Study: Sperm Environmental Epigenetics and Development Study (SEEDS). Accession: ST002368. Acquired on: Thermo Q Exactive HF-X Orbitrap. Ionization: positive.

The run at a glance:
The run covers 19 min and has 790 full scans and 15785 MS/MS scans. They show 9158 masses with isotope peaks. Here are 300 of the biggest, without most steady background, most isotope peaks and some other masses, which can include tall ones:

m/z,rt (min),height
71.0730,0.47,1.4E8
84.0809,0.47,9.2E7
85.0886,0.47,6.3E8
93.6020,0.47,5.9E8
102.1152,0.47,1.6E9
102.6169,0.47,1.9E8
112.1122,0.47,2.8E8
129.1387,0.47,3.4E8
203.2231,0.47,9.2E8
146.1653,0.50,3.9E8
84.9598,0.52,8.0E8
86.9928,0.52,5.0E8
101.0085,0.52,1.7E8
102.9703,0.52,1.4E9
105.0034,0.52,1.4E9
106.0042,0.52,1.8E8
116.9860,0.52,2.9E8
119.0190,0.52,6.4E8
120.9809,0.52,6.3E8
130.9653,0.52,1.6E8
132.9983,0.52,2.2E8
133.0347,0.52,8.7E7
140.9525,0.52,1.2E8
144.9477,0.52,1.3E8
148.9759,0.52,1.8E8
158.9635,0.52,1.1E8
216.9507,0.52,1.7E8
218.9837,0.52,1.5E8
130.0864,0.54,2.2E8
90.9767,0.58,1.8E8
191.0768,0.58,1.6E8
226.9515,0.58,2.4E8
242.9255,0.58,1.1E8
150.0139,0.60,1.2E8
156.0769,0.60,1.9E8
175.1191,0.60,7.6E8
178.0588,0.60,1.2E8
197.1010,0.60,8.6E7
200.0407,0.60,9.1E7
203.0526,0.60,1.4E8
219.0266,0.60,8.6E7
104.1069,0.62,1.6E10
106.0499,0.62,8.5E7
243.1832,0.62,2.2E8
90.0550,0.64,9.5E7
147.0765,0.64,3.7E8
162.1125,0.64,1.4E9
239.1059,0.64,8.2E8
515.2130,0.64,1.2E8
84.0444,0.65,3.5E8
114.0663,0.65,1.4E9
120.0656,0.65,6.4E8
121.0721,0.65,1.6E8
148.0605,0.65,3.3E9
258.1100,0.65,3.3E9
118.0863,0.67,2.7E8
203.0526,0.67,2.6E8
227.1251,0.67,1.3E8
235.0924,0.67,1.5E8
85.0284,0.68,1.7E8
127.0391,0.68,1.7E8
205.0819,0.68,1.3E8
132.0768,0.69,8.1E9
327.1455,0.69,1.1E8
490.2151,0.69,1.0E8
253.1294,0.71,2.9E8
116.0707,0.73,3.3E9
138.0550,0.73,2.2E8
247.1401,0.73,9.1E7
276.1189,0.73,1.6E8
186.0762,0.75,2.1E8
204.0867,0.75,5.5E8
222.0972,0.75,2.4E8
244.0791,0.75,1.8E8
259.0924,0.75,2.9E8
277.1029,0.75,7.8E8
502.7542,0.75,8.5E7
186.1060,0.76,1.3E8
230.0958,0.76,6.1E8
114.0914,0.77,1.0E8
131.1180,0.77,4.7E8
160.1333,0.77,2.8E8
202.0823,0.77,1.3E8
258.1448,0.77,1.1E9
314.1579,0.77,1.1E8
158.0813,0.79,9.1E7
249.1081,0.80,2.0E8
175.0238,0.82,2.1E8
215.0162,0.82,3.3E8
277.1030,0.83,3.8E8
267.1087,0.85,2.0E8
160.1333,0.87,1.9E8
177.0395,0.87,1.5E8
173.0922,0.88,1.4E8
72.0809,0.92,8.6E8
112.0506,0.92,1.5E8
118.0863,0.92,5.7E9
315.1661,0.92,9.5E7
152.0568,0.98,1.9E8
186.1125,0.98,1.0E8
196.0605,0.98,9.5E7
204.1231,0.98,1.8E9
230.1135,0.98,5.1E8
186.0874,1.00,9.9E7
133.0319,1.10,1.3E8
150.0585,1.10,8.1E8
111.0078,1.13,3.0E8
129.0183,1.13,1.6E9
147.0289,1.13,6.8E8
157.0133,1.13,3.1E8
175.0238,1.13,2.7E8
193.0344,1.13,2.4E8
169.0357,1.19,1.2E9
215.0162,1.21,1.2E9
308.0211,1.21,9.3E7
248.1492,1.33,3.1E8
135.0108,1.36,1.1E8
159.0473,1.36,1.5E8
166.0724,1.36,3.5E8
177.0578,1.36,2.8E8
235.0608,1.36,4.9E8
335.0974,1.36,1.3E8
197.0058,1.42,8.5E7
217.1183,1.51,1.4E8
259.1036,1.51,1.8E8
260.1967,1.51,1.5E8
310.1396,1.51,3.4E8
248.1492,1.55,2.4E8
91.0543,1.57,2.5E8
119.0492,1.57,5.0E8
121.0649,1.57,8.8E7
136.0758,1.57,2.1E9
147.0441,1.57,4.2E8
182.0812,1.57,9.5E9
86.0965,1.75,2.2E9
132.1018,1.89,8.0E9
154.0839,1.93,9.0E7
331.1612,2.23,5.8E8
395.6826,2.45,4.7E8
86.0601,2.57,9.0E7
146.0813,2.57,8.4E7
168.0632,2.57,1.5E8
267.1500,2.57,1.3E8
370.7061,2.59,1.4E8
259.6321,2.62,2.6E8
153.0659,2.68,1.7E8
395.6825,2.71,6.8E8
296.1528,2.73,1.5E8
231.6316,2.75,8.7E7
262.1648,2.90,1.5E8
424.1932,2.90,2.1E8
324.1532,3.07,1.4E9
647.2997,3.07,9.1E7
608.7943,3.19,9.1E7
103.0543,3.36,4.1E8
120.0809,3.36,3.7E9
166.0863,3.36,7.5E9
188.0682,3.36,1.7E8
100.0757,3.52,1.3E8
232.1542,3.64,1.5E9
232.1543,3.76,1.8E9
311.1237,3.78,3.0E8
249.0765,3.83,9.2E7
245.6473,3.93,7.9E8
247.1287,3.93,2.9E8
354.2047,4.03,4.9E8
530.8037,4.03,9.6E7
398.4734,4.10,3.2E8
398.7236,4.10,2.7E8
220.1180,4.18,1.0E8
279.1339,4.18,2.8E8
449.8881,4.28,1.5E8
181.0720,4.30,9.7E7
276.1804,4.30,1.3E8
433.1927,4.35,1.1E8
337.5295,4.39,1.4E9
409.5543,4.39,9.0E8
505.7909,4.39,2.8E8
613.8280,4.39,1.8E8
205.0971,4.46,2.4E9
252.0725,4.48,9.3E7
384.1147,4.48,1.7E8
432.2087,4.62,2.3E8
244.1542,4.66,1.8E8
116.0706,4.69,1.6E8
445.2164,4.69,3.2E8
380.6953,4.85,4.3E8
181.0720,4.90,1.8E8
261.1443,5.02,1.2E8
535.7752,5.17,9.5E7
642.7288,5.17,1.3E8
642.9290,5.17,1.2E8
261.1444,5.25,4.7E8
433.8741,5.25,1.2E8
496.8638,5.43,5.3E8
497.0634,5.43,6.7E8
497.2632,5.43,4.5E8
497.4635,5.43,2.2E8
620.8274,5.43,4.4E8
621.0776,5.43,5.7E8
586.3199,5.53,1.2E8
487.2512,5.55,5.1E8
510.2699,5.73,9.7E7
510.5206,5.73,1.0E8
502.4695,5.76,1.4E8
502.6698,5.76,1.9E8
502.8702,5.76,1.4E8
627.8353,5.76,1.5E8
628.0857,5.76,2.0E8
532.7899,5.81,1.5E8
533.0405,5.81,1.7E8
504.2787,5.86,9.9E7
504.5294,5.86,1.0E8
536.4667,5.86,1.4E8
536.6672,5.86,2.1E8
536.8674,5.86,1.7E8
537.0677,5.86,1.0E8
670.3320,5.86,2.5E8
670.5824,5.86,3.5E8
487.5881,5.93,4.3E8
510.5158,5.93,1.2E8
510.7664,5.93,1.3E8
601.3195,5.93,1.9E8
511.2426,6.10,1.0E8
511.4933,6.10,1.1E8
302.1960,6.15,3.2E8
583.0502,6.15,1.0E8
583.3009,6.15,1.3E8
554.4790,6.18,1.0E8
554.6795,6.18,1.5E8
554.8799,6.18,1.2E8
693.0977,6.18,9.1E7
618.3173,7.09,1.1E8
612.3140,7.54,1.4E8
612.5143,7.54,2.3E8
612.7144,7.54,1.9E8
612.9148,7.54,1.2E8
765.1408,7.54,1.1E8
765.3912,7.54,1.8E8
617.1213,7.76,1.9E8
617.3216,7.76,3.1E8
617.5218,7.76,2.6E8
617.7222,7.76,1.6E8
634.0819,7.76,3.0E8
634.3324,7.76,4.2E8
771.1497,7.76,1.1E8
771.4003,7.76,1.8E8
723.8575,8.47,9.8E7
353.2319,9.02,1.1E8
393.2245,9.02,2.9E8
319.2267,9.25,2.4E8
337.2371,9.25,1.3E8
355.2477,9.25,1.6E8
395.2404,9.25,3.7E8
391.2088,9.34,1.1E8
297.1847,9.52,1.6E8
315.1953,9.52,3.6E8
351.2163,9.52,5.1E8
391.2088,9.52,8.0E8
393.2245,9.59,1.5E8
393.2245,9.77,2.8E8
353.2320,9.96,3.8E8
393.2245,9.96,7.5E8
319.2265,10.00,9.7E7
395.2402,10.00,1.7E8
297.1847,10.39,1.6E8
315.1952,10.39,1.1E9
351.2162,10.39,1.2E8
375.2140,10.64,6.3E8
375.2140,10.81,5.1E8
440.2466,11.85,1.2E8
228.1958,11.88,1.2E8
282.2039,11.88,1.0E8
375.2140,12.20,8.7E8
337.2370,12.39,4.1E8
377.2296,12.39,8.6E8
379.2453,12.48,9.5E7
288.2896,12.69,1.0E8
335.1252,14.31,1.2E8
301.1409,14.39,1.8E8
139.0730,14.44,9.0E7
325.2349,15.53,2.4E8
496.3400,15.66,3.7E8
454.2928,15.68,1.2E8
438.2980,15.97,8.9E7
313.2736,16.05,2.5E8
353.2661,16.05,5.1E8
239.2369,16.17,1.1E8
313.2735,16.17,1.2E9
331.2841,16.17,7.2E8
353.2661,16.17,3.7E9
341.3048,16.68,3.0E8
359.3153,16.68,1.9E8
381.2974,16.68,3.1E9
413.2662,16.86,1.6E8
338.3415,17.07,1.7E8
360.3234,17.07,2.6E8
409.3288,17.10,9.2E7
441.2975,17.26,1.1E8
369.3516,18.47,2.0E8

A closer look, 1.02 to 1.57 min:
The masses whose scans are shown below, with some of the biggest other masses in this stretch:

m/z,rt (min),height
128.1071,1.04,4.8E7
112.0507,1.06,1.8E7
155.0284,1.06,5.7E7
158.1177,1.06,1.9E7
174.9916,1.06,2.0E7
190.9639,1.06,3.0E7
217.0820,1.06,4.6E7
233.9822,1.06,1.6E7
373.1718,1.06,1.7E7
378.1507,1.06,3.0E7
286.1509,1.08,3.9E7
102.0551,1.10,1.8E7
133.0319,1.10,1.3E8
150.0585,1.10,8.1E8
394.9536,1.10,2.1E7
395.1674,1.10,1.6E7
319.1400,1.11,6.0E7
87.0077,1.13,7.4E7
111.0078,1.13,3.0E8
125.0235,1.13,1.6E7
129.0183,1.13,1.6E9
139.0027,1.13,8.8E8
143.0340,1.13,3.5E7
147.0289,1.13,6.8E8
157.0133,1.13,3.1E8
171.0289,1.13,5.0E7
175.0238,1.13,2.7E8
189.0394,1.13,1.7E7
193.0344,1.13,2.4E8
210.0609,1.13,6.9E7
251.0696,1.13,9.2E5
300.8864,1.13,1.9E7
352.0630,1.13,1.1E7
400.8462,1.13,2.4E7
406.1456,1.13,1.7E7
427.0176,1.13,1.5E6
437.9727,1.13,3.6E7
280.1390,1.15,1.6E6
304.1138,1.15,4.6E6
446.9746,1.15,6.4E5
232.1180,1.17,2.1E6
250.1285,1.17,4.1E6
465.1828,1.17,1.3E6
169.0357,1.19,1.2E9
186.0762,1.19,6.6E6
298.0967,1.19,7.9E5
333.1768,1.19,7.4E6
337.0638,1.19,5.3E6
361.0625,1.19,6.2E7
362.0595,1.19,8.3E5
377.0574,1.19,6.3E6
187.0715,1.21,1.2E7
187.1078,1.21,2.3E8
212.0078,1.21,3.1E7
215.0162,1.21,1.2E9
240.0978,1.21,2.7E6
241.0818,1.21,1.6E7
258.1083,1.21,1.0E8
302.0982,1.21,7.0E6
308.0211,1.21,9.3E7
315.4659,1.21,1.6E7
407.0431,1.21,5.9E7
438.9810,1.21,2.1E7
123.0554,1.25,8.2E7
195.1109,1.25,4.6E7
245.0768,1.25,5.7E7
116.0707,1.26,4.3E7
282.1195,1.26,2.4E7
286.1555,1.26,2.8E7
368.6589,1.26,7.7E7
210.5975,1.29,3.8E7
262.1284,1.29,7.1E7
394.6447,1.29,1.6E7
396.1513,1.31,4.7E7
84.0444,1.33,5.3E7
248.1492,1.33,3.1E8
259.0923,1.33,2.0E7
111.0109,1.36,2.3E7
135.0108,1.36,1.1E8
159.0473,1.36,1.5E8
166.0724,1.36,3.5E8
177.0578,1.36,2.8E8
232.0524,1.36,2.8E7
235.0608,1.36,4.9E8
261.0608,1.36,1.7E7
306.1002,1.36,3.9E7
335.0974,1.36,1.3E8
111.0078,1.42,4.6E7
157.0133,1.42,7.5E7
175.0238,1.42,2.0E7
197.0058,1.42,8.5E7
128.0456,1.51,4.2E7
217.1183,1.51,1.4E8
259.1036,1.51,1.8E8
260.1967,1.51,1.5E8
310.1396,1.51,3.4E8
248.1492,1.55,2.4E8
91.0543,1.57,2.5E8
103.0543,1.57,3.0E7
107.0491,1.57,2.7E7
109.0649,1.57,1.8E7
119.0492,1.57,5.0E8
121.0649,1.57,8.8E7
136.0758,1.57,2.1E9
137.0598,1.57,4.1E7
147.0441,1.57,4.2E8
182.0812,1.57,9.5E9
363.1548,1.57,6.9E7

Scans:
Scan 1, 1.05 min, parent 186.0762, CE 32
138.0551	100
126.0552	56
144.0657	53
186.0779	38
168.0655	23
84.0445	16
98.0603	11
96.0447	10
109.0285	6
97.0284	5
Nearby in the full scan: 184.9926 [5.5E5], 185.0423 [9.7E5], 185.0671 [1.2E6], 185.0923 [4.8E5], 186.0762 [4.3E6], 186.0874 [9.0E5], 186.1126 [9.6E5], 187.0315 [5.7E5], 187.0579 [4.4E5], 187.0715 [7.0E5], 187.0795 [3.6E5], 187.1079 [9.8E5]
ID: Composition C8H12NO4+; not identified further. (p = 1.00). Class: Organooxygen compounds.
Peak assignments: 84.0445: C4H6NO+; 96.0447: C5H6NO+ (loss of C3H6O3); 97.0284: C5H5O2+ (loss of C3H7NO2); 98.0603: C5H8NO+ (loss of C3H4O3); 109.0285: C6H5O2+ (loss of C2H7NO2); 126.0552: C6H8NO2+ (loss of C2H4O2); 138.0551: C7H8NO2+ (loss of CH4O2); 144.0657: C6H10NO3+ (loss of C2H2O); 168.0655: C8H10NO3+ (loss of H2O); 186.0779: C8H12NO4+ precursor

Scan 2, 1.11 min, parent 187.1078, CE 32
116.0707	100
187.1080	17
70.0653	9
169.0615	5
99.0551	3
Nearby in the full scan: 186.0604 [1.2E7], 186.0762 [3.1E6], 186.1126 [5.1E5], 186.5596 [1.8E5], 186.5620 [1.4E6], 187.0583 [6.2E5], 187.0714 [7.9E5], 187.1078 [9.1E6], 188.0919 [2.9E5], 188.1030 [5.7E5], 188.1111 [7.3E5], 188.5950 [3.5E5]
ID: Composition C8H15N2O3+; not identified further. (p = 1.00). Class: Carboxylic acids and derivatives.
Peak assignments: 70.0653: C4H8N+; 116.0707: C5H10NO2+ (loss of C3H5NO); 187.1080: C8H15N2O3+ precursor

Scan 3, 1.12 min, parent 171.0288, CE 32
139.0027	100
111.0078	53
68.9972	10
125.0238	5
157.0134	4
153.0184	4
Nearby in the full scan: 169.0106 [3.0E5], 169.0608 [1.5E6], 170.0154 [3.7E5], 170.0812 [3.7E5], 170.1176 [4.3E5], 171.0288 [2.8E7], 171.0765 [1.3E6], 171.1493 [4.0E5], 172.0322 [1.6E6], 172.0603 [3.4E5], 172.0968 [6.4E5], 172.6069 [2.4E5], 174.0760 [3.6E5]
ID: Composition C7H7O5+; not identified further. (p = 1.00).
Peak assignments: 68.9972: C3HO2+; 111.0078: C5H3O3+ (loss of C2H4O2); 125.0238: C6H5O3+ (loss of CH2O2); 157.0134: C6H5O5+ (loss of CH2)

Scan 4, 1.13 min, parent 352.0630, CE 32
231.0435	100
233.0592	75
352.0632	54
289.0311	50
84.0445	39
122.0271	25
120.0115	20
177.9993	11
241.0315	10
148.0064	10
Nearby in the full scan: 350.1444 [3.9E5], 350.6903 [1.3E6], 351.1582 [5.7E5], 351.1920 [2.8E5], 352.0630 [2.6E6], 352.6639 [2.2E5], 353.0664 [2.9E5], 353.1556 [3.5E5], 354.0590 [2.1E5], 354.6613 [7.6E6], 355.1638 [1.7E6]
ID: C11H18N3O6S2+; most likely C11H17N3O6S2 as [M+H]+. No structure assigned. (p = 0.86).
Peak assignments: 84.0445: C4H6NO+; 120.0115: C3H6NO2S+; 122.0271: C3H8NO2S+; 148.0064: C4H6NO3S+; 177.9993: C5H8NO2S2+; 231.0435: C8H11N2O4S+; 233.0592: C8H13N2O4S+; 241.0315: C6H13N2O4S2+; 289.0311: C10H13N2O4S2+ (loss of CH5NO2); 352.0632: C11H18N3O6S2+ precursor

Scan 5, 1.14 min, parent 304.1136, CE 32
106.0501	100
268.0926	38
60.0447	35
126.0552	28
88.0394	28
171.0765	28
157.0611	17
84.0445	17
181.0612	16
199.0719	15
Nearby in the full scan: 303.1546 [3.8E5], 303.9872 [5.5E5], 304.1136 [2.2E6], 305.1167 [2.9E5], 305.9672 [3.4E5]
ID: C11H18N3O7+; most likely C11H17N3O7 as [M+H]+. No structure assigned. (p = 0.89).
Candidates, with the chance of each: O=C1CCC(C(=O)NC(CO)C(=O)NC(CO)C(=O)O)N1 as [M+H]+ (in silico), p=9%; Glu-Ser-Ser, NC(CCC(=O)O)C(=O)NC(CO)C(=O)NC(CO)C(=O)O as [M+H-H2O]+, p=5%; other, p=86%
Peak assignments: 60.0447: C2H6NO+; 84.0445: C4H6NO+; 88.0394: C3H6NO2+; 106.0501: C3H8NO3+; 126.0552: C6H8NO2+; 157.0611: C6H9N2O3+; 171.0765: C7H11N2O3+; 181.0612: C8H9N2O3+; 199.0719: C8H11N2O4+; 268.0926: C11H14N3O5+ (loss of 2 H2O)

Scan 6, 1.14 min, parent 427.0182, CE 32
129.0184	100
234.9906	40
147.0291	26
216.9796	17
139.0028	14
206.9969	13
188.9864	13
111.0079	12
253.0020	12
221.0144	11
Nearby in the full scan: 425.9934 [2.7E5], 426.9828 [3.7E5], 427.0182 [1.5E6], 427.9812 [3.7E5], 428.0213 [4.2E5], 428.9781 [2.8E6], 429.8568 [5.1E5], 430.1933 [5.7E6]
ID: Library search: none. Formula: undetermined. Low-mass fragments fit 147.0291 C5H7O5+, 129.0184 C5H5O4+, 111.0079 C5H3O3+.

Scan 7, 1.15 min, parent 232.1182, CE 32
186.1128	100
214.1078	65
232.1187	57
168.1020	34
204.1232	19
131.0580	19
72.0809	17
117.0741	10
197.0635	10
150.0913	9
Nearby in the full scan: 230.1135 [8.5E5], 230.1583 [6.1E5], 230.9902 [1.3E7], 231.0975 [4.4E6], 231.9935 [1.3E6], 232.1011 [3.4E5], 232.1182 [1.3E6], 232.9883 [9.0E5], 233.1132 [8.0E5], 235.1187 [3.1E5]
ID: Composition C10H18NO5+; not identified further. (p = 1.00). Class: Carboxylic acids and derivatives.
Candidates for C10H19NO6 [M+H-H2O]+, with the chance of each: CC(C)C(NCC(=O)C(O)C(O)CO)C(=O)O, p=34%; CC(C)C(NCC1(O)OCC(O)C1O)C(=O)O (in silico), p=3%; other, p=63%
Peak assignments: 72.0809: C4H10N+; 150.0913: C9H12NO+; 168.1020: C9H14NO2+ (loss of CH2O2 + H2O); 186.1128: C9H16NO3+ (loss of CH2O2); 204.1232: C9H18NO4+ (loss of CO); 214.1078: C10H16NO4+ (loss of H2O); 232.1187: C10H18NO5+ precursor

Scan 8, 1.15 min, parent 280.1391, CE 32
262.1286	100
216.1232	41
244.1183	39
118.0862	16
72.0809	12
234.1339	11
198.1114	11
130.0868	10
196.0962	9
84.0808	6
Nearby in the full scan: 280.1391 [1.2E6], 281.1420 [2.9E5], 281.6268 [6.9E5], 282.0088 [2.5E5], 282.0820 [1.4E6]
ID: Level 3: related to the [M+H]+ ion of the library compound, CC(C)CC(NC(C=O)C(O)C(O)C(O)CO)C(=O)O, with -CH2 (-14.0157 Da). Formula C11H21NO7, [M+H]+. Most simply one CH2 fewer (demethylated form or lower homolog), position undetermined. The link is tentative.
Peak assignments: 72.0809: C4H10N+; 118.0862: C5H12NO2+; 196.0962: C10H14NO3+; 216.1232: C10H18NO4+ (loss of CH2O2 + H2O); 234.1339: C10H20NO5+ (loss of CH2O2); 244.1183: C11H18NO5+ (loss of 2 H2O); 262.1286: C11H20NO6+ (loss of H2O)

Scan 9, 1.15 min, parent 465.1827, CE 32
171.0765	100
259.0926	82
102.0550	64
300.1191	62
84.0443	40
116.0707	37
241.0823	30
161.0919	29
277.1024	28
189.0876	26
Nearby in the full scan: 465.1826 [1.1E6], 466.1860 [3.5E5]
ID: C17H29N4O11+; most likely C17H28N4O11 as [M+H]+. No structure assigned. (p = 1.00). Class: Polypeptides.
Candidates for C17H28N4O11 [M+H]+, with the chance of each: CC(O)C(NC(=O)C(N)CO)C(=O)NC(CCC(=O)O)C(=O)NC(CCC(=O)O)C(=O)O (in silico), p=18%; other, p=82%
Peak assignments: 84.0443: C4H6NO+; 102.0550: C4H8NO2+; 116.0707: C5H10NO2+; 161.0919: C6H13N2O3+; 171.0765: C7H11N2O3+; 189.0876: C7H13N2O4+; 241.0823: C10H13N2O5+; 259.0926: C10H15N2O6+; 277.1024: C10H17N2O7+; 300.1191: C12H18N3O6+

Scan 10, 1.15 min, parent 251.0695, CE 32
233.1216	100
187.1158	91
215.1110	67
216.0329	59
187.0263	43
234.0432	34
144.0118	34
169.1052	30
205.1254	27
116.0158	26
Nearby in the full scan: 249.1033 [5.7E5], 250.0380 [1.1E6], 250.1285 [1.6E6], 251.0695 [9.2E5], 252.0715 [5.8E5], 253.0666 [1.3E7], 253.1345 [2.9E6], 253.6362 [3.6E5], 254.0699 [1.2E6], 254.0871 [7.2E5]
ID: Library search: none. Formula: undetermined. Losses from the precursor: NH3 to 234.0432, H2O + NH3 to 216.0329.

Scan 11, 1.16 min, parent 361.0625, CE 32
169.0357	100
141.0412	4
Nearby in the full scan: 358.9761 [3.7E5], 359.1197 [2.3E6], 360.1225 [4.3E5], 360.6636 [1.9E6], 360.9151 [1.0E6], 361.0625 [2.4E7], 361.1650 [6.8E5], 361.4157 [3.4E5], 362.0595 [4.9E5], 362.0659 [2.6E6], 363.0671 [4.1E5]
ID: C11H13N4O10+ fits the precursor's mass; [M+H]+ of C11H12N4O10. Structure not assigned.
Peak assignments: 141.0412: C4H5N4O2+; 169.0357: C5H5N4O3+

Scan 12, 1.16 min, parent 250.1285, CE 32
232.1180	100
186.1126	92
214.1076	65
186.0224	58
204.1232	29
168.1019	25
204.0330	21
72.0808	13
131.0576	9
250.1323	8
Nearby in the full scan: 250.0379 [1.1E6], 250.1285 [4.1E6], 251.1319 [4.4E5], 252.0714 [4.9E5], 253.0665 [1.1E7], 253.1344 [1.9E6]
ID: C10H20NO6+; most likely C10H19NO6 as [M+H]+. No structure assigned. (p = 0.95). Class: Carboxylic acids and derivatives.
Candidates for C10H19NO6 [M+H]+, with the chance of each: CC(C)C(NCC1(O)OCC(O)C1O)C(=O)O (in silico), p=14%; CC(C)C(NCC(=O)C(O)C(O)CO)C(=O)O, p=13%; O=C(O)CCCCNCC1(O)OCC(O)C1O, p=4%; other, p=69%
Peak assignments: 72.0808: C4H10N+; 168.1019: C9H14NO2+; 186.1126: C9H16NO3+ (loss of CH2O2 + H2O); 204.1232: C9H18NO4+ (loss of CH2O2); 214.1076: C10H16NO4+ (loss of 2 H2O); 232.1180: C10H18NO5+ (loss of H2O)

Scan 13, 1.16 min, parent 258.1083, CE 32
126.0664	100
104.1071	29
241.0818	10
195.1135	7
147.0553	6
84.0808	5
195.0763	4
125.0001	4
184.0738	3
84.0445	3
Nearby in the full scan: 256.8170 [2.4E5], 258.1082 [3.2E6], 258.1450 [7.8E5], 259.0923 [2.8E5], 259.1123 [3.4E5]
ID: C10H16N3O5+; most likely C10H15N3O5 as [M+H]+. No structure assigned. (p = 0.99).
Candidates for C10H15N3O5 [M+H]+, with the chance of each: 5-Methylcytidine, Cc1cn(C2OC(CO)C(O)C2O)c(=O)nc1N, p=23%; Cc1cnc(=O)[nH]c1NC1OC(CO)C(O)C1O, p=9%; other, p=68%
Peak assignments: 84.0808: C5H10N+; 126.0664: C5H8N3O+; 147.0553: C8H7N2O+; 241.0818: C10H13N2O5+ (loss of NH3)

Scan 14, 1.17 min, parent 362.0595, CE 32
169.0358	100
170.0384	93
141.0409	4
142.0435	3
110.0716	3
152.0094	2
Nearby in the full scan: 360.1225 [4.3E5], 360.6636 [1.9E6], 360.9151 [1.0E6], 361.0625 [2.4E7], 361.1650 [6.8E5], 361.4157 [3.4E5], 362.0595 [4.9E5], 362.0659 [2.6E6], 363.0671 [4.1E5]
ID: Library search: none. Tentative formulas, best first: C16H13FN3O4S+ 0.99. The spectrum may be mixed.

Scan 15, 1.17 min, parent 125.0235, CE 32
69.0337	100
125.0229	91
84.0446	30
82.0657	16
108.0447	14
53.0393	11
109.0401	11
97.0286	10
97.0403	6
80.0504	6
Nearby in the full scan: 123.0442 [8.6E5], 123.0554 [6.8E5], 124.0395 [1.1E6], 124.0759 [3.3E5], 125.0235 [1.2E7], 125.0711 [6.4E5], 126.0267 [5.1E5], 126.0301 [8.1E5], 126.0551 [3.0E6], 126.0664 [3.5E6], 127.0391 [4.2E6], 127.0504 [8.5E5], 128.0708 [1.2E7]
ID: Composition C6H5O3+; not identified further. This ion alone may not settle the call. (p = 0.98).
Peak assignments: 53.0393: C4H5+ (loss of C2O3); 69.0337: C4H5O+ (loss of C2O2); 97.0286: C5H5O2+ (loss of CO); 125.0229: C6H5O3+ precursor

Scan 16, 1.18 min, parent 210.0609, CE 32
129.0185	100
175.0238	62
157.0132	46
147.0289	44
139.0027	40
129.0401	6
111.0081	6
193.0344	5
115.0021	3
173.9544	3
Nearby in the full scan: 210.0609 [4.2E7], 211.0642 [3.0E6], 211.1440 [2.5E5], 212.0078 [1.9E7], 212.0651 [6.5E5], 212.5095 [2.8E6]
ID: [M+NH4]+, C6H8O7, O=C(O)CC(O)(CC(=O)O)C(=O)O, Citric acid [level 2]. Compound class: Organic acids and derivatives > Carboxylic acids and derivatives.
Peak assignments: 111.0081: C5H3O3+; 115.0021: C4H3O4+; 129.0185: C5H5O4+; 147.0289: C5H7O5+ (loss of CH5NO2); 157.0132: C6H5O5+ (loss of 2 H2O + NH3); 175.0238: C6H7O6+ (loss of H2O + NH3); 193.0344: C6H9O7+ (loss of NH3)

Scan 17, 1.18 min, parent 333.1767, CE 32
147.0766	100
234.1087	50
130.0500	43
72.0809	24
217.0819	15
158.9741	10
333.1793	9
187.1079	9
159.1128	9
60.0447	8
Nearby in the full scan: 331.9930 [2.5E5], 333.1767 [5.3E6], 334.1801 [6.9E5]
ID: C13H25N4O6+; most likely C13H24N4O6 as [M+H]+. No structure assigned. (p = 1.00). Class: Polypeptides.
Candidates for C13H24N4O6 [M+H]+, with the chance of each: Val-Ser-Gln, CC(C)C(N)C(=O)NC(CO)C(=O)NC(CCC(N)=O)C(=O)O, p=43%; other, p=57%
Peak assignments: 60.0447: C2H6NO+; 72.0809: C4H10N+; 130.0500: C5H8NO3+; 147.0766: C5H11N2O3+; 159.1128: C7H15N2O2+; 187.1079: C8H15N2O3+; 217.0819: C8H13N2O5+; 234.1087: C8H16N3O5+ (loss of C5H9NO); 333.1793: C13H25N4O6+ precursor

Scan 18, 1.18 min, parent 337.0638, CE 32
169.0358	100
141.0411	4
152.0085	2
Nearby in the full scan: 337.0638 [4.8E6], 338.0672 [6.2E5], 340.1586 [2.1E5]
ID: Composition C10H9N8O6+; not identified further. (p = 0.96).
Peak assignments: 169.0358: C5H5N4O3+

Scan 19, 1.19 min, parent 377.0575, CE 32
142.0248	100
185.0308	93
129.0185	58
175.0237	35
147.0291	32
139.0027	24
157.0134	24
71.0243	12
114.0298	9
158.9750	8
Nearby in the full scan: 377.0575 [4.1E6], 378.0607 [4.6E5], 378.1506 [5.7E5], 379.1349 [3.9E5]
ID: Formula C11H12N4O11 ([M+H]+), rings plus double bonds: 8. No structure assigned.
Peak assignments: 71.0243: C2H3N2O+; 114.0298: C3H4N3O2+; 129.0185: C5H5O4+; 142.0248: C4H4N3O3+; 147.0291: C5H7O5+; 157.0134: C6H5O5+; 175.0237: C6H7O6+; 185.0308: C5H5N4O4+

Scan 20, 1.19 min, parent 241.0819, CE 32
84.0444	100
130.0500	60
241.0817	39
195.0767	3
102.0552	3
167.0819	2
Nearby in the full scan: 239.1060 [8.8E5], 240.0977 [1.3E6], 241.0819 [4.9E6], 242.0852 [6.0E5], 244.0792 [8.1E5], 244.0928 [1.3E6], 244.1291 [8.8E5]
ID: Comes out with scan 13, and together they fit one molecule, C10H15N3O5, as [M+H]+ there and [M+H-NH3]+ here. That would make the ion C10H13N2O5+.
Peak assignments: 84.0444: C4H6NO+; 130.0500: C5H8NO3+; 241.0817: C10H13N2O5+ precursor

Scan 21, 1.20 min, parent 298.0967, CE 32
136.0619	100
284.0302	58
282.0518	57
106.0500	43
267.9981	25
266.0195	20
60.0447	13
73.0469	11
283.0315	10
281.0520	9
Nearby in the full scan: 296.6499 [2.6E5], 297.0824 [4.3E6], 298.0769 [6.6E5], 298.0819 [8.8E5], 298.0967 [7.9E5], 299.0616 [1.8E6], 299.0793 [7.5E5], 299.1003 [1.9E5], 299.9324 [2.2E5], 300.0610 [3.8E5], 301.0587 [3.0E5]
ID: Likely 5'-methylthioadenosine, CSCC1OC(n2cnc3c(N)ncnc32)C(O)C1O (C11H15N5O3S, [M+H]+). Much of the strong signal is not assigned to this ion. The spectrum may be mixed.

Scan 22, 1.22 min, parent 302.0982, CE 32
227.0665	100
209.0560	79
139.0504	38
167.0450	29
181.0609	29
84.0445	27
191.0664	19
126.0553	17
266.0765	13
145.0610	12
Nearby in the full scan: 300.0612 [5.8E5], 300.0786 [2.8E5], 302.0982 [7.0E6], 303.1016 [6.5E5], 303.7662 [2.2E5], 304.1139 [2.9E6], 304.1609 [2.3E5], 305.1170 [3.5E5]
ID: Composition C11H16N3O7+; not identified further. (p = 0.99).
Peak assignments: 84.0445: C4H6NO+; 126.0553: C6H8NO2+; 139.0504: C6H7N2O2+; 145.0610: C5H9N2O3+; 167.0450: C7H7N2O3+; 181.0609: C8H9N2O3+; 191.0664: C6H11N2O5+; 209.0560: C9H9N2O4+ (loss of C2H7NO3); 227.0665: C9H11N2O5+ (loss of C2H5NO2); 266.0765: C11H12N3O5+ (loss of 2 H2O)

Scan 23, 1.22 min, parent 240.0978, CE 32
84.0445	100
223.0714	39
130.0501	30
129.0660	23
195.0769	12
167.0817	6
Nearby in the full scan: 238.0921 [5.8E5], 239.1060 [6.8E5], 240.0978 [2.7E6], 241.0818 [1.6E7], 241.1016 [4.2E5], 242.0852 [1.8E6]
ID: Composition C10H14N3O4+; not identified further. (p = 0.99). Class: Carboxylic acids and derivatives.
Candidates for C10H13N3O4 [M+H]+, with the chance of each: N-(2,6-dioxopiperidin-3-yl)-5-oxopyrrolidine-2-carboxamide, O=C1CCC(NC(=O)C2CCC(=O)N2)C(=O)N1, p=22%; other, p=78%
Peak assignments: 84.0445: C4H6NO+; 129.0660: C5H9N2O2+; 130.0501: C5H8NO3+; 167.0817: C8H11N2O2+ (loss of C2H3NO2); 195.0769: C9H11N2O3+ (loss of CH3NO); 223.0714: C10H11N2O4+ (loss of NH3)

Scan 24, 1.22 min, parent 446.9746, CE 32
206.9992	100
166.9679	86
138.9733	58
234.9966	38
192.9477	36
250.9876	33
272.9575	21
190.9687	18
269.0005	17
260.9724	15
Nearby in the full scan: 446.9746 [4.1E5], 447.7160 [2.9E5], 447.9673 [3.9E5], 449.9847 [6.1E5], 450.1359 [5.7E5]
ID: Reads as inorganic or metal-containing ion. (p = 0.80)

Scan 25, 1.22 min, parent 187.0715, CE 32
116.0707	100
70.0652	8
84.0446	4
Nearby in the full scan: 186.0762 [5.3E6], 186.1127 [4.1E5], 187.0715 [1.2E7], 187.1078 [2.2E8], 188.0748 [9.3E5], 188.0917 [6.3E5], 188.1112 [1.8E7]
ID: Composition C7H11N2O4+; not identified further. (p = 0.97).
Peak assignments: 70.0652: C4H8N+; 116.0707: C5H10NO2+ (loss of C2HNO2)

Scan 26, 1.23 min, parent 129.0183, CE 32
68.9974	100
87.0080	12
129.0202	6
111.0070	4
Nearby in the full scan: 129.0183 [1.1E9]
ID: Composition C5H5O4+; not identified further. Possibly formed in the source. (p = 0.99).
Peak assignments: 68.9974: C3HO2+ (loss of C2H4O2); 87.0080: C3H3O3+ (loss of C2H2O)

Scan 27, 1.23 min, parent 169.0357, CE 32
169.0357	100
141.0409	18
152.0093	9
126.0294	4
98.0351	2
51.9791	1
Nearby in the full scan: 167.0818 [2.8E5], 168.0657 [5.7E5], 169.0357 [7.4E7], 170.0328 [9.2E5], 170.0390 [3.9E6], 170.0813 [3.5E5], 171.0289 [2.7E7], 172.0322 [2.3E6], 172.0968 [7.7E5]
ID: Composition C5H5N4O3+; not identified further. (p = 1.00). Class: Imidazopyrimidines.
Peak assignments: 98.0351: C3H4N3O+ (loss of C2HNO2); 126.0294: C4H4N3O2+ (loss of HNCO); 141.0409: C4H5N4O2+ (loss of CO); 169.0357: C5H5N4O3+ precursor

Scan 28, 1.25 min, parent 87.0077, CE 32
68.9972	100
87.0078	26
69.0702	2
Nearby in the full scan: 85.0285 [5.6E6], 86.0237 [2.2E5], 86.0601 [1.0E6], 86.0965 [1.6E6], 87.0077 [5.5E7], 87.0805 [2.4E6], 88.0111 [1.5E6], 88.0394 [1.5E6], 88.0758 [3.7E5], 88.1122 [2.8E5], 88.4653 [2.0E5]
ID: Appears at about the same time as scan 26, which has this ion among its fragments, so it may be a piece formed before the scan. Without that clue: Composition C3H3O3+; not identified further. Possibly formed in the source. (p = 0.99).
Peak assignments: 68.9972: C3HO2+ (loss of H2O); 87.0078: C3H3O3+ precursor

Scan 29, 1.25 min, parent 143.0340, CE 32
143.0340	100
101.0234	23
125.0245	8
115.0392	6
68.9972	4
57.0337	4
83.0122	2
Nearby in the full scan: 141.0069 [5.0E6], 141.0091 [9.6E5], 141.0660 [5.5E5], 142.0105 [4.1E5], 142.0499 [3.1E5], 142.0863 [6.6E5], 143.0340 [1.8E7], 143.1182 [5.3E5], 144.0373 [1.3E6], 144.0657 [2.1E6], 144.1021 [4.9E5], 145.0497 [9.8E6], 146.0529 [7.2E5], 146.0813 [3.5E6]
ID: C6H7O4+; most likely C6H6O4 as [M+H]+. No structure assigned. (p = 0.97).
Candidates for C6H6O4 [M+H]+, with the chance of each: O=c1cc(O)oc(CO)c1, p=16%; COc1cc(O)cc(=O)o1 (in silico), p=4%; Cc1oc(O)cc(=O)c1O (in silico), p=3%; other, p=77%
Peak assignments: 57.0337: C3H5O+ (loss of C3H2O3); 68.9972: C3HO2+ (loss of C3H6O2); 83.0122: C4H3O2+ (loss of C2H4O2); 101.0234: C4H5O3+ (loss of C2H2O); 115.0392: C5H7O3+ (loss of CO); 143.0340: C6H7O4+ precursor

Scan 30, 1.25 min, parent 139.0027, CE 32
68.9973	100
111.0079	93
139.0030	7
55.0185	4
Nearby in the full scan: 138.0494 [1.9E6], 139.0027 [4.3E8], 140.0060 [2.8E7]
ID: Composition C6H3O4+; not identified further. Possibly formed in the source. (p = 1.00).
Peak assignments: 68.9973: C3HO2+ (loss of C3H2O2); 111.0079: C5H3O3+ (loss of CO); 139.0030: C6H3O4+ precursor

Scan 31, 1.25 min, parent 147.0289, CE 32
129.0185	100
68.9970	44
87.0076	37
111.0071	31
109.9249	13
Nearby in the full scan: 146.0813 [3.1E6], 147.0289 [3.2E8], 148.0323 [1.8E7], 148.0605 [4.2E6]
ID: Composition C5H7O5+; not identified further. Possibly formed in the source. (p = 1.00).
Peak assignments: 68.9970: C3HO2+ (loss of C2H6O3); 87.0076: C3H3O3+ (loss of C2H4O2); 111.0071: C5H3O3+ (loss of 2 H2O); 129.0185: C5H5O4+ (loss of H2O)

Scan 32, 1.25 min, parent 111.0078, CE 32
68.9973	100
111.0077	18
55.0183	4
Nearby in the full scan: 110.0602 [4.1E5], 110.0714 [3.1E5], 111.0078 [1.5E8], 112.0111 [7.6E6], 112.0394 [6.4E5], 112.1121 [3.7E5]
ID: Comes out with scan 30, which has this ion among its fragments, so it may be a piece broken off in the ion source. From this scan alone: Composition C5H3O3+; not identified further. Possibly formed in the source. (p = 0.96).
Peak assignments: 68.9973: C3HO2+ (loss of C2H2O); 111.0077: C5H3O3+ precursor

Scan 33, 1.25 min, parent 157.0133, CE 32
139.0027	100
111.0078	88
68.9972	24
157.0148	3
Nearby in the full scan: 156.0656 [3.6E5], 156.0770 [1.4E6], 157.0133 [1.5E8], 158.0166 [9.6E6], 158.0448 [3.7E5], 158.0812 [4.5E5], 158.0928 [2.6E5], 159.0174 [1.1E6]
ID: Comes out with scan 16, and the two masses fit one molecule, C6H8O7, as [M+NH4]+ there and [M+H-2H2O]+ here. The ion is then C6H5O5+.
Peak assignments: 68.9972: C3HO2+ (loss of C3H4O3); 111.0078: C5H3O3+ (loss of CH2O2); 157.0148: C6H5O5+ precursor

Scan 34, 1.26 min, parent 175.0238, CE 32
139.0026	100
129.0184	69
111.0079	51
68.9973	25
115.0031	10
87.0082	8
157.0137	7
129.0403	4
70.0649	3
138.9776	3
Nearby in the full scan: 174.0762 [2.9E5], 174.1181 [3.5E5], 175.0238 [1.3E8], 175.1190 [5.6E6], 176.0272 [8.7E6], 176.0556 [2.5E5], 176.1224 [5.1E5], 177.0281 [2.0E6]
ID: Elutes with scan 16, and together they fit one molecule, C6H8O7, as [M+NH4]+ there and [M+H-H2O]+ here. That would make the ion C6H7O6+.
Peak assignments: 68.9973: C3HO2+; 87.0082: C3H3O3+ (loss of C3H4O3); 111.0079: C5H3O3+ (loss of CH2O2 + H2O); 115.0031: C4H3O4+ (loss of C2H4O2); 129.0184: C5H5O4+ (loss of CH2O2); 157.0137: C6H5O5+ (loss of H2O)

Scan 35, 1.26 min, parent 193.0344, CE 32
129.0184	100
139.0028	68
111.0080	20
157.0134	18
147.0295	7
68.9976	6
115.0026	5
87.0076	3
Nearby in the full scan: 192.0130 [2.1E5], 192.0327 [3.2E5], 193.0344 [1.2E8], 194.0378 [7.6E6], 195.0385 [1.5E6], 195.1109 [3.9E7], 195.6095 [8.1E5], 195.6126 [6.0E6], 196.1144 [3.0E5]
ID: Comes out with scan 16, and together they fit one molecule, C6H8O7, as [M+NH4]+ there and [M+H]+ here. Putatively Citric acid (C6H8O7, [M+H]+): O=C(O)CC(O)(CC(=O)O)C(=O)O. (Organic acids and derivatives > Carboxylic acids and derivatives).
Peak assignments: 68.9976: C3HO2+; 87.0076: C3H3O3+; 111.0080: C5H3O3+; 115.0026: C4H3O4+ (loss of C2H6O3); 129.0184: C5H5O4+ (loss of CH2O2 + H2O); 147.0295: C5H7O5+ (loss of CH2O2); 157.0134: C6H5O5+ (loss of 2 H2O)

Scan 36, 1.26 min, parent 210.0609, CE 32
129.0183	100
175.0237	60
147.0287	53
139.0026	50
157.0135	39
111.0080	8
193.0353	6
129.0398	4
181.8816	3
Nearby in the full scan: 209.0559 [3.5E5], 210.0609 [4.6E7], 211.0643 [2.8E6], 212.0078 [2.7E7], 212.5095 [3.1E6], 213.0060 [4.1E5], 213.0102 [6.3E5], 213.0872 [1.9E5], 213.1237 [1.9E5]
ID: Citric acid, C6H8O7, [M+NH4]+, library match (level 2). SMILES O=C(O)CC(O)(CC(=O)O)C(=O)O. Belongs to Organic acids and derivatives > Carboxylic acids and derivatives.
Peak assignments: 111.0080: C5H3O3+; 129.0183: C5H5O4+; 147.0287: C5H7O5+ (loss of CH5NO2); 157.0135: C6H5O5+ (loss of 2 H2O + NH3); 175.0237: C6H7O6+ (loss of H2O + NH3); 193.0353: C6H9O7+ (loss of NH3)

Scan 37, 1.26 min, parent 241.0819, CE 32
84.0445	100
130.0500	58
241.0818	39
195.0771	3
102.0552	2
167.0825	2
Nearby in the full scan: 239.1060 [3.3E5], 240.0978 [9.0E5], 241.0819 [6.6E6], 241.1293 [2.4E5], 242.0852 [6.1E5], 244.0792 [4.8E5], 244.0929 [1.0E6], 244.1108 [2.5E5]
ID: Comes out with scan 13, and the two masses fit one molecule, C10H15N3O5, as [M+H]+ there and [M+H-NH3]+ here. That would make the ion C10H13N2O5+.
Peak assignments: 84.0445: C4H6NO+; 130.0500: C5H8NO3+; 241.0818: C10H13N2O5+ precursor

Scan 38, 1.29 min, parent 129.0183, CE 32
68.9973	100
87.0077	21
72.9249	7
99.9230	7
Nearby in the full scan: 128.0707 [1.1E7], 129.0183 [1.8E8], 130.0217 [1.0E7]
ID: Appears at about the same time as scan 31, and together they fit one molecule, C5H6O5, as [M+H]+ there and [M+H-H2O]+ here. The ion is then C5H5O4+.
Peak assignments: 68.9973: C3HO2+ (loss of C2H4O2); 87.0077: C3H3O3+ (loss of C2H2O)

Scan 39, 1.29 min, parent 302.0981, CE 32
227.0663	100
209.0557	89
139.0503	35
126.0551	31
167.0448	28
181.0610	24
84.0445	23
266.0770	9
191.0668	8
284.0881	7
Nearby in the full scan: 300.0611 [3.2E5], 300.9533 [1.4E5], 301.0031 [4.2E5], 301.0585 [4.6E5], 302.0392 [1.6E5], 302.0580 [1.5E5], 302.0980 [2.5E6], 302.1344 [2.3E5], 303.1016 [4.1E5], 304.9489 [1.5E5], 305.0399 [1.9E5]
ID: Composition C11H16N3O7+; not identified further. (p = 0.99).
Peak assignments: 84.0445: C4H6NO+; 126.0551: C6H8NO2+; 139.0503: C6H7N2O2+; 167.0448: C7H7N2O3+; 181.0610: C8H9N2O3+; 191.0668: C6H11N2O5+; 209.0557: C9H9N2O4+ (loss of C2H7NO3); 227.0663: C9H11N2O5+ (loss of C2H5NO2); 266.0770: C11H12N3O5+ (loss of 2 H2O); 284.0881: C11H14N3O6+ (loss of H2O)

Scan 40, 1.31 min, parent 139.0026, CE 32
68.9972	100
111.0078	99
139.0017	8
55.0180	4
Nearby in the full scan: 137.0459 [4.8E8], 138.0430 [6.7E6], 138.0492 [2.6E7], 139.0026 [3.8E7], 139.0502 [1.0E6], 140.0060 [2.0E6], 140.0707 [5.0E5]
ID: Composition C6H3O4+; not identified further. (p = 1.00).
Candidates for C6H4O5 [M+H-H2O]+, with the chance of each: 2-hydroxy-6-oxopyran-4-carboxylic acid, O=C(O)c1cc(O)oc(=O)c1, p=5%; 4-hydroxy-6-oxopyran-3-carboxylic acid, O=C(O)c1coc(=O)cc1O, p=5%; 4-hydroxy-6-oxopyran-2-carboxylic acid, O=C(O)c1cc(O)cc(=O)o1, p=4%; other, p=86%
Peak assignments: 68.9972: C3HO2+ (loss of C3H2O2); 111.0078: C5H3O3+ (loss of CO); 139.0017: C6H3O4+ precursor

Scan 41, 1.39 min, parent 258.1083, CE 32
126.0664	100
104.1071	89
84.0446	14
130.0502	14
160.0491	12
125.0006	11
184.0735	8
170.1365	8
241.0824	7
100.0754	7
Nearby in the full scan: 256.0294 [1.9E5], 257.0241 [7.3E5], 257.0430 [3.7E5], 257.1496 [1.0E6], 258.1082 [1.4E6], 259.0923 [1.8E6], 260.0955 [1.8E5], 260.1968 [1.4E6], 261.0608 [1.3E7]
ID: Tentative composition C10H16N3O5+. (p = 0.87).
Peak assignments: 84.0446: C4H6NO+; 100.0754: C5H10NO+; 126.0664: C5H8N3O+; 130.0502: C5H8NO3+; 241.0824: C10H13N2O5+ (loss of NH3)

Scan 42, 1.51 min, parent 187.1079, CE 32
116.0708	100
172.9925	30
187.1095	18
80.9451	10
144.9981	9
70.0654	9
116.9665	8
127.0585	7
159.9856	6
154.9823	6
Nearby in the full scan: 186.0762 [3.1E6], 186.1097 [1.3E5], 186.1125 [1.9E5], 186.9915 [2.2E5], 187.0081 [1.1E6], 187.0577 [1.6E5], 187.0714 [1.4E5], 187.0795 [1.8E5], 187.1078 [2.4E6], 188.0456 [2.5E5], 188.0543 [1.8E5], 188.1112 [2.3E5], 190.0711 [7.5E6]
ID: Tentative composition C8H15N2O3+. (p = 0.89). Class: Carboxylic acids and derivatives. Possibly formed in the source.
Peak assignments: 70.0654: C4H8N+; 116.0708: C5H10NO2+ (loss of C3H5NO); 187.1095: C8H15N2O3+ precursor

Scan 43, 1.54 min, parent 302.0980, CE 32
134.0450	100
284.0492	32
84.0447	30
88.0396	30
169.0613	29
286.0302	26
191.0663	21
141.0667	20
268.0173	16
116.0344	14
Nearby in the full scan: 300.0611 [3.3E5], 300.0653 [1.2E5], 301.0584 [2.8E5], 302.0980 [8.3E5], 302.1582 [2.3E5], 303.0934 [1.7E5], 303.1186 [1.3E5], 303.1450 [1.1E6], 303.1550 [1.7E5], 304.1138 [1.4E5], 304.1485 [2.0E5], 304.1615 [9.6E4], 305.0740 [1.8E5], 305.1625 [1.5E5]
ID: Tentative composition C11H16N3O7+. (p = 0.79).
Peak assignments: 84.0447: C4H6NO+; 88.0396: C3H6NO2+; 116.0344: C4H6NO3+; 134.0450: C4H8NO4+; 141.0667: C6H9N2O2+; 169.0613: C7H9N2O3+; 191.0663: C6H11N2O5+

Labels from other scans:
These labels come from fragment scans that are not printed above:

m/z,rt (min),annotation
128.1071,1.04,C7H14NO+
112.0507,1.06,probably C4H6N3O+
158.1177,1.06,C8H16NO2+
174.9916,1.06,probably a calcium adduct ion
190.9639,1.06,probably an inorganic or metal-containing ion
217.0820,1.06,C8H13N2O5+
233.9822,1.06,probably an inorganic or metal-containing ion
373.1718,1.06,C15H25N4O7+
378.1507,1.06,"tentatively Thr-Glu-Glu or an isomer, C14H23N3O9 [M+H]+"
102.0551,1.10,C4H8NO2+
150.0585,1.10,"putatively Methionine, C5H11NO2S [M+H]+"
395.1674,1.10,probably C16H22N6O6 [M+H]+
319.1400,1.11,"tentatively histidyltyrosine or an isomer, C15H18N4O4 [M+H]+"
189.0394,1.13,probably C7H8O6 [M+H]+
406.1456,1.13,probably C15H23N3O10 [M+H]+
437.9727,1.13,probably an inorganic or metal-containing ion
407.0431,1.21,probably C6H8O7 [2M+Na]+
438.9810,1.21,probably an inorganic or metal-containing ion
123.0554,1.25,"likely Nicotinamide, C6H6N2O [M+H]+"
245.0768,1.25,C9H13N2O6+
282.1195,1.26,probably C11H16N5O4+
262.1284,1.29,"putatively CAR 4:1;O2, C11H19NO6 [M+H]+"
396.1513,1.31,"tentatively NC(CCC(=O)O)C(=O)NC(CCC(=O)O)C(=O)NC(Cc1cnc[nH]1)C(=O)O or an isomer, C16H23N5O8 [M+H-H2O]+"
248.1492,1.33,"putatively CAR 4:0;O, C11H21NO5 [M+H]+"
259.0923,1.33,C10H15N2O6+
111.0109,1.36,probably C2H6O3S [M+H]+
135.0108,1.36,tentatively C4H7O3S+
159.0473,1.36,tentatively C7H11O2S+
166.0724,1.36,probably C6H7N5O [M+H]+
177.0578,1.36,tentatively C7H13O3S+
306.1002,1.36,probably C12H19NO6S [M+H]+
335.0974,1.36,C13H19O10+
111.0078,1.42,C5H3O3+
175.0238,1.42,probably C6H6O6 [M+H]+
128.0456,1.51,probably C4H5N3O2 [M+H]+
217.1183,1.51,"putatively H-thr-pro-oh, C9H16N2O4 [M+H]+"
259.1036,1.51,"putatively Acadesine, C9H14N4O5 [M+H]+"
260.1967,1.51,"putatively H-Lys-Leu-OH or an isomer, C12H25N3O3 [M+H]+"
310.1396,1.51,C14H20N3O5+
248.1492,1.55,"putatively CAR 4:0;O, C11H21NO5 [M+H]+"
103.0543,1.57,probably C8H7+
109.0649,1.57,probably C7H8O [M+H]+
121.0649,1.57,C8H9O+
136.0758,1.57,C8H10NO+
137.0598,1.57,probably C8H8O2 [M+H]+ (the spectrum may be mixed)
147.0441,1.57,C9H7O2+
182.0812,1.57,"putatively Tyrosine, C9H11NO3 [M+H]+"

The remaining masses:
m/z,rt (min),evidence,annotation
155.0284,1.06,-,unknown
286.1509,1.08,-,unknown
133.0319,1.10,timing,probably [M+H-NH3]+ of the molecule that gives 150.0585 (putatively Methionine)
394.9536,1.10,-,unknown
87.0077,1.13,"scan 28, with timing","C3H3O3+, probably an in-source fragment of the molecule that gives 147.0289 (C5H6O5)"
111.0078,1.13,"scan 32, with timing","C5H3O3+, probably an in-source fragment of the molecule that gives 193.0344 (putatively Citric acid)"
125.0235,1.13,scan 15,probably C6H5O3+
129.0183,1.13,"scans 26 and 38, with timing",probably [M+H-H2O]+ of the molecule that gives 147.0289 (C5H6O5)
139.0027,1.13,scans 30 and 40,C6H3O4+
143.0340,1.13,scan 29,probably C6H6O4 [M+H]+
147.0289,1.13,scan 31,"C5H7O5+, which with 129.0183 and 87.0077 fits [M+H]+ of C5H6O5"
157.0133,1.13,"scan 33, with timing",probably [M+H-2H2O]+ of the molecule that gives 193.0344 (putatively Citric acid)
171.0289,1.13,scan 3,C7H7O5+
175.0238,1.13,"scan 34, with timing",probably [M+H-H2O]+ of the molecule that gives 193.0344 (putatively Citric acid)
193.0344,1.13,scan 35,"putatively Citric acid, C6H8O7 [M+H]+"
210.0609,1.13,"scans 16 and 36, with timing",probably [M+NH4]+ of the molecule that gives 193.0344 (putatively Citric acid)
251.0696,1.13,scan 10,unknown
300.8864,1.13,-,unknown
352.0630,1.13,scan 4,probably C11H17N3O6S2 [M+H]+
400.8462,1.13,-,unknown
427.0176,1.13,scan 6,unknown
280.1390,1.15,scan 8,probably C11H21NO7 [M+H]+
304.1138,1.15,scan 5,probably C11H17N3O7 [M+H]+
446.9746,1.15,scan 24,probably an inorganic or metal-containing ion
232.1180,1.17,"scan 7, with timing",probably [M+H-H2O]+ of the molecule that gives 250.1285 (C10H19NO6)
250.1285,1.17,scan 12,probably C10H19NO6 [M+H]+
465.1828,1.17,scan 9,probably C17H28N4O11 [M+H]+
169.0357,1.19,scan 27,C5H5N4O3+
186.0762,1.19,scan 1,C8H12NO4+
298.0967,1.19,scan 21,"likely 5'-methylthioadenosine, C11H15N5O3S [M+H]+ (the spectrum may be mixed)"
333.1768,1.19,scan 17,probably C13H24N4O6 [M+H]+
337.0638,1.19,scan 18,C10H9N8O6+
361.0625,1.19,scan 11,probably C11H12N4O10 [M+H]+
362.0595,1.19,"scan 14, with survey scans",probably an isotope peak of 361.0625
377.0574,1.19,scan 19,probably C11H12N4O11 [M+H]+
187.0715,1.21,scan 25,C7H11N2O4+
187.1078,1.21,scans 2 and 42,C8H15N2O3+
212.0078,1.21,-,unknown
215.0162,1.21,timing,probably [M+Na]+ of the molecule that gives 407.0431 (C6H8O7)
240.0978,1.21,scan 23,C10H14N3O4+
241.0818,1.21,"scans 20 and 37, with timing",probably [M+H-NH3]+ of the molecule that gives 258.1083 (C10H15N3O5)
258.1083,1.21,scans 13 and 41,probably C10H15N3O5 [M+H]+
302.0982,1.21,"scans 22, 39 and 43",C11H16N3O7+
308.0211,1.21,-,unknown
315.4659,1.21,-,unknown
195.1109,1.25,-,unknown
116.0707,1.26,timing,probably an in-source fragment of the molecule that gives 187.1078 (C8H15N2O3+)
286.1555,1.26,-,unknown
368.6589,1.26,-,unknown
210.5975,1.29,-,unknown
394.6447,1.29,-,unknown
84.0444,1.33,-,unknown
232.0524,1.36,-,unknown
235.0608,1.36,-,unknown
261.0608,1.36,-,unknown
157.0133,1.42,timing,probably [M+H-H2O]+ of the molecule that gives 175.0238 (C6H6O6)
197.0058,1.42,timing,probably [M+Na]+ of the molecule that gives 175.0238 (C6H6O6)
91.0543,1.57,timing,probably [M+H-H2O]+ of the molecule that gives 109.0649 (C7H8O)
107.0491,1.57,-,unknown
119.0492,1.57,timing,probably [M+H-H2O]+ of the molecule that gives 137.0598 (C8H8O2)
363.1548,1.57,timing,probably [2M+H]+ of the molecule that gives 182.0812 (putatively Tyrosine)

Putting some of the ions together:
- At 1.10 min, 2 masses probably come from one molecule, putatively Methionine (C5H11NO2S): 150.0585 [M+H]+ and 133.0319 [M+H-NH3]+.
- At 1.13 min, 5 masses probably come from one molecule, putatively Citric acid (C6H8O7): 193.0344 [M+H]+, 210.0609 [M+NH4]+, 175.0238 [M+H-H2O]+, 157.0133 [M+H-2H2O]+ and 111.0078 fragment.
- At 1.13 min, 3 masses probably come from one molecule, C5H6O5: 147.0289 [M+H]+, 129.0183 [M+H-H2O]+ and 87.0077 fragment.
- At 1.17 min, 2 masses probably come from one molecule, C10H19NO6: 250.1285 [M+H]+ and 232.1180 [M+H-H2O]+.
- At 1.21 min, 2 masses probably come from one molecule, C10H15N3O5: 258.1083 [M+H]+ and 241.0818 [M+H-NH3]+.
- At 1.21 min, 2 masses probably come from one molecule, C6H8O7: 407.0431 [2M+Na]+ and 215.0162 [M+Na]+.
- At 1.42 min, 3 masses probably come from one molecule, C6H6O6: 175.0238 [M+H]+, 197.0058 [M+Na]+ and 157.0133 [M+H-H2O]+.
- At 1.57 min, 2 masses probably come from one molecule, putatively Tyrosine (C9H11NO3): 182.0812 [M+H]+ and 363.1548 [2M+H]+.
- At 1.57 min, 2 masses probably come from one molecule, C8H8O2: 137.0598 [M+H]+ and 119.0492 [M+H-H2O]+.
- At 1.57 min, 2 masses probably come from one molecule, C7H8O: 109.0649 [M+H]+ and 91.0543 [M+H-H2O]+.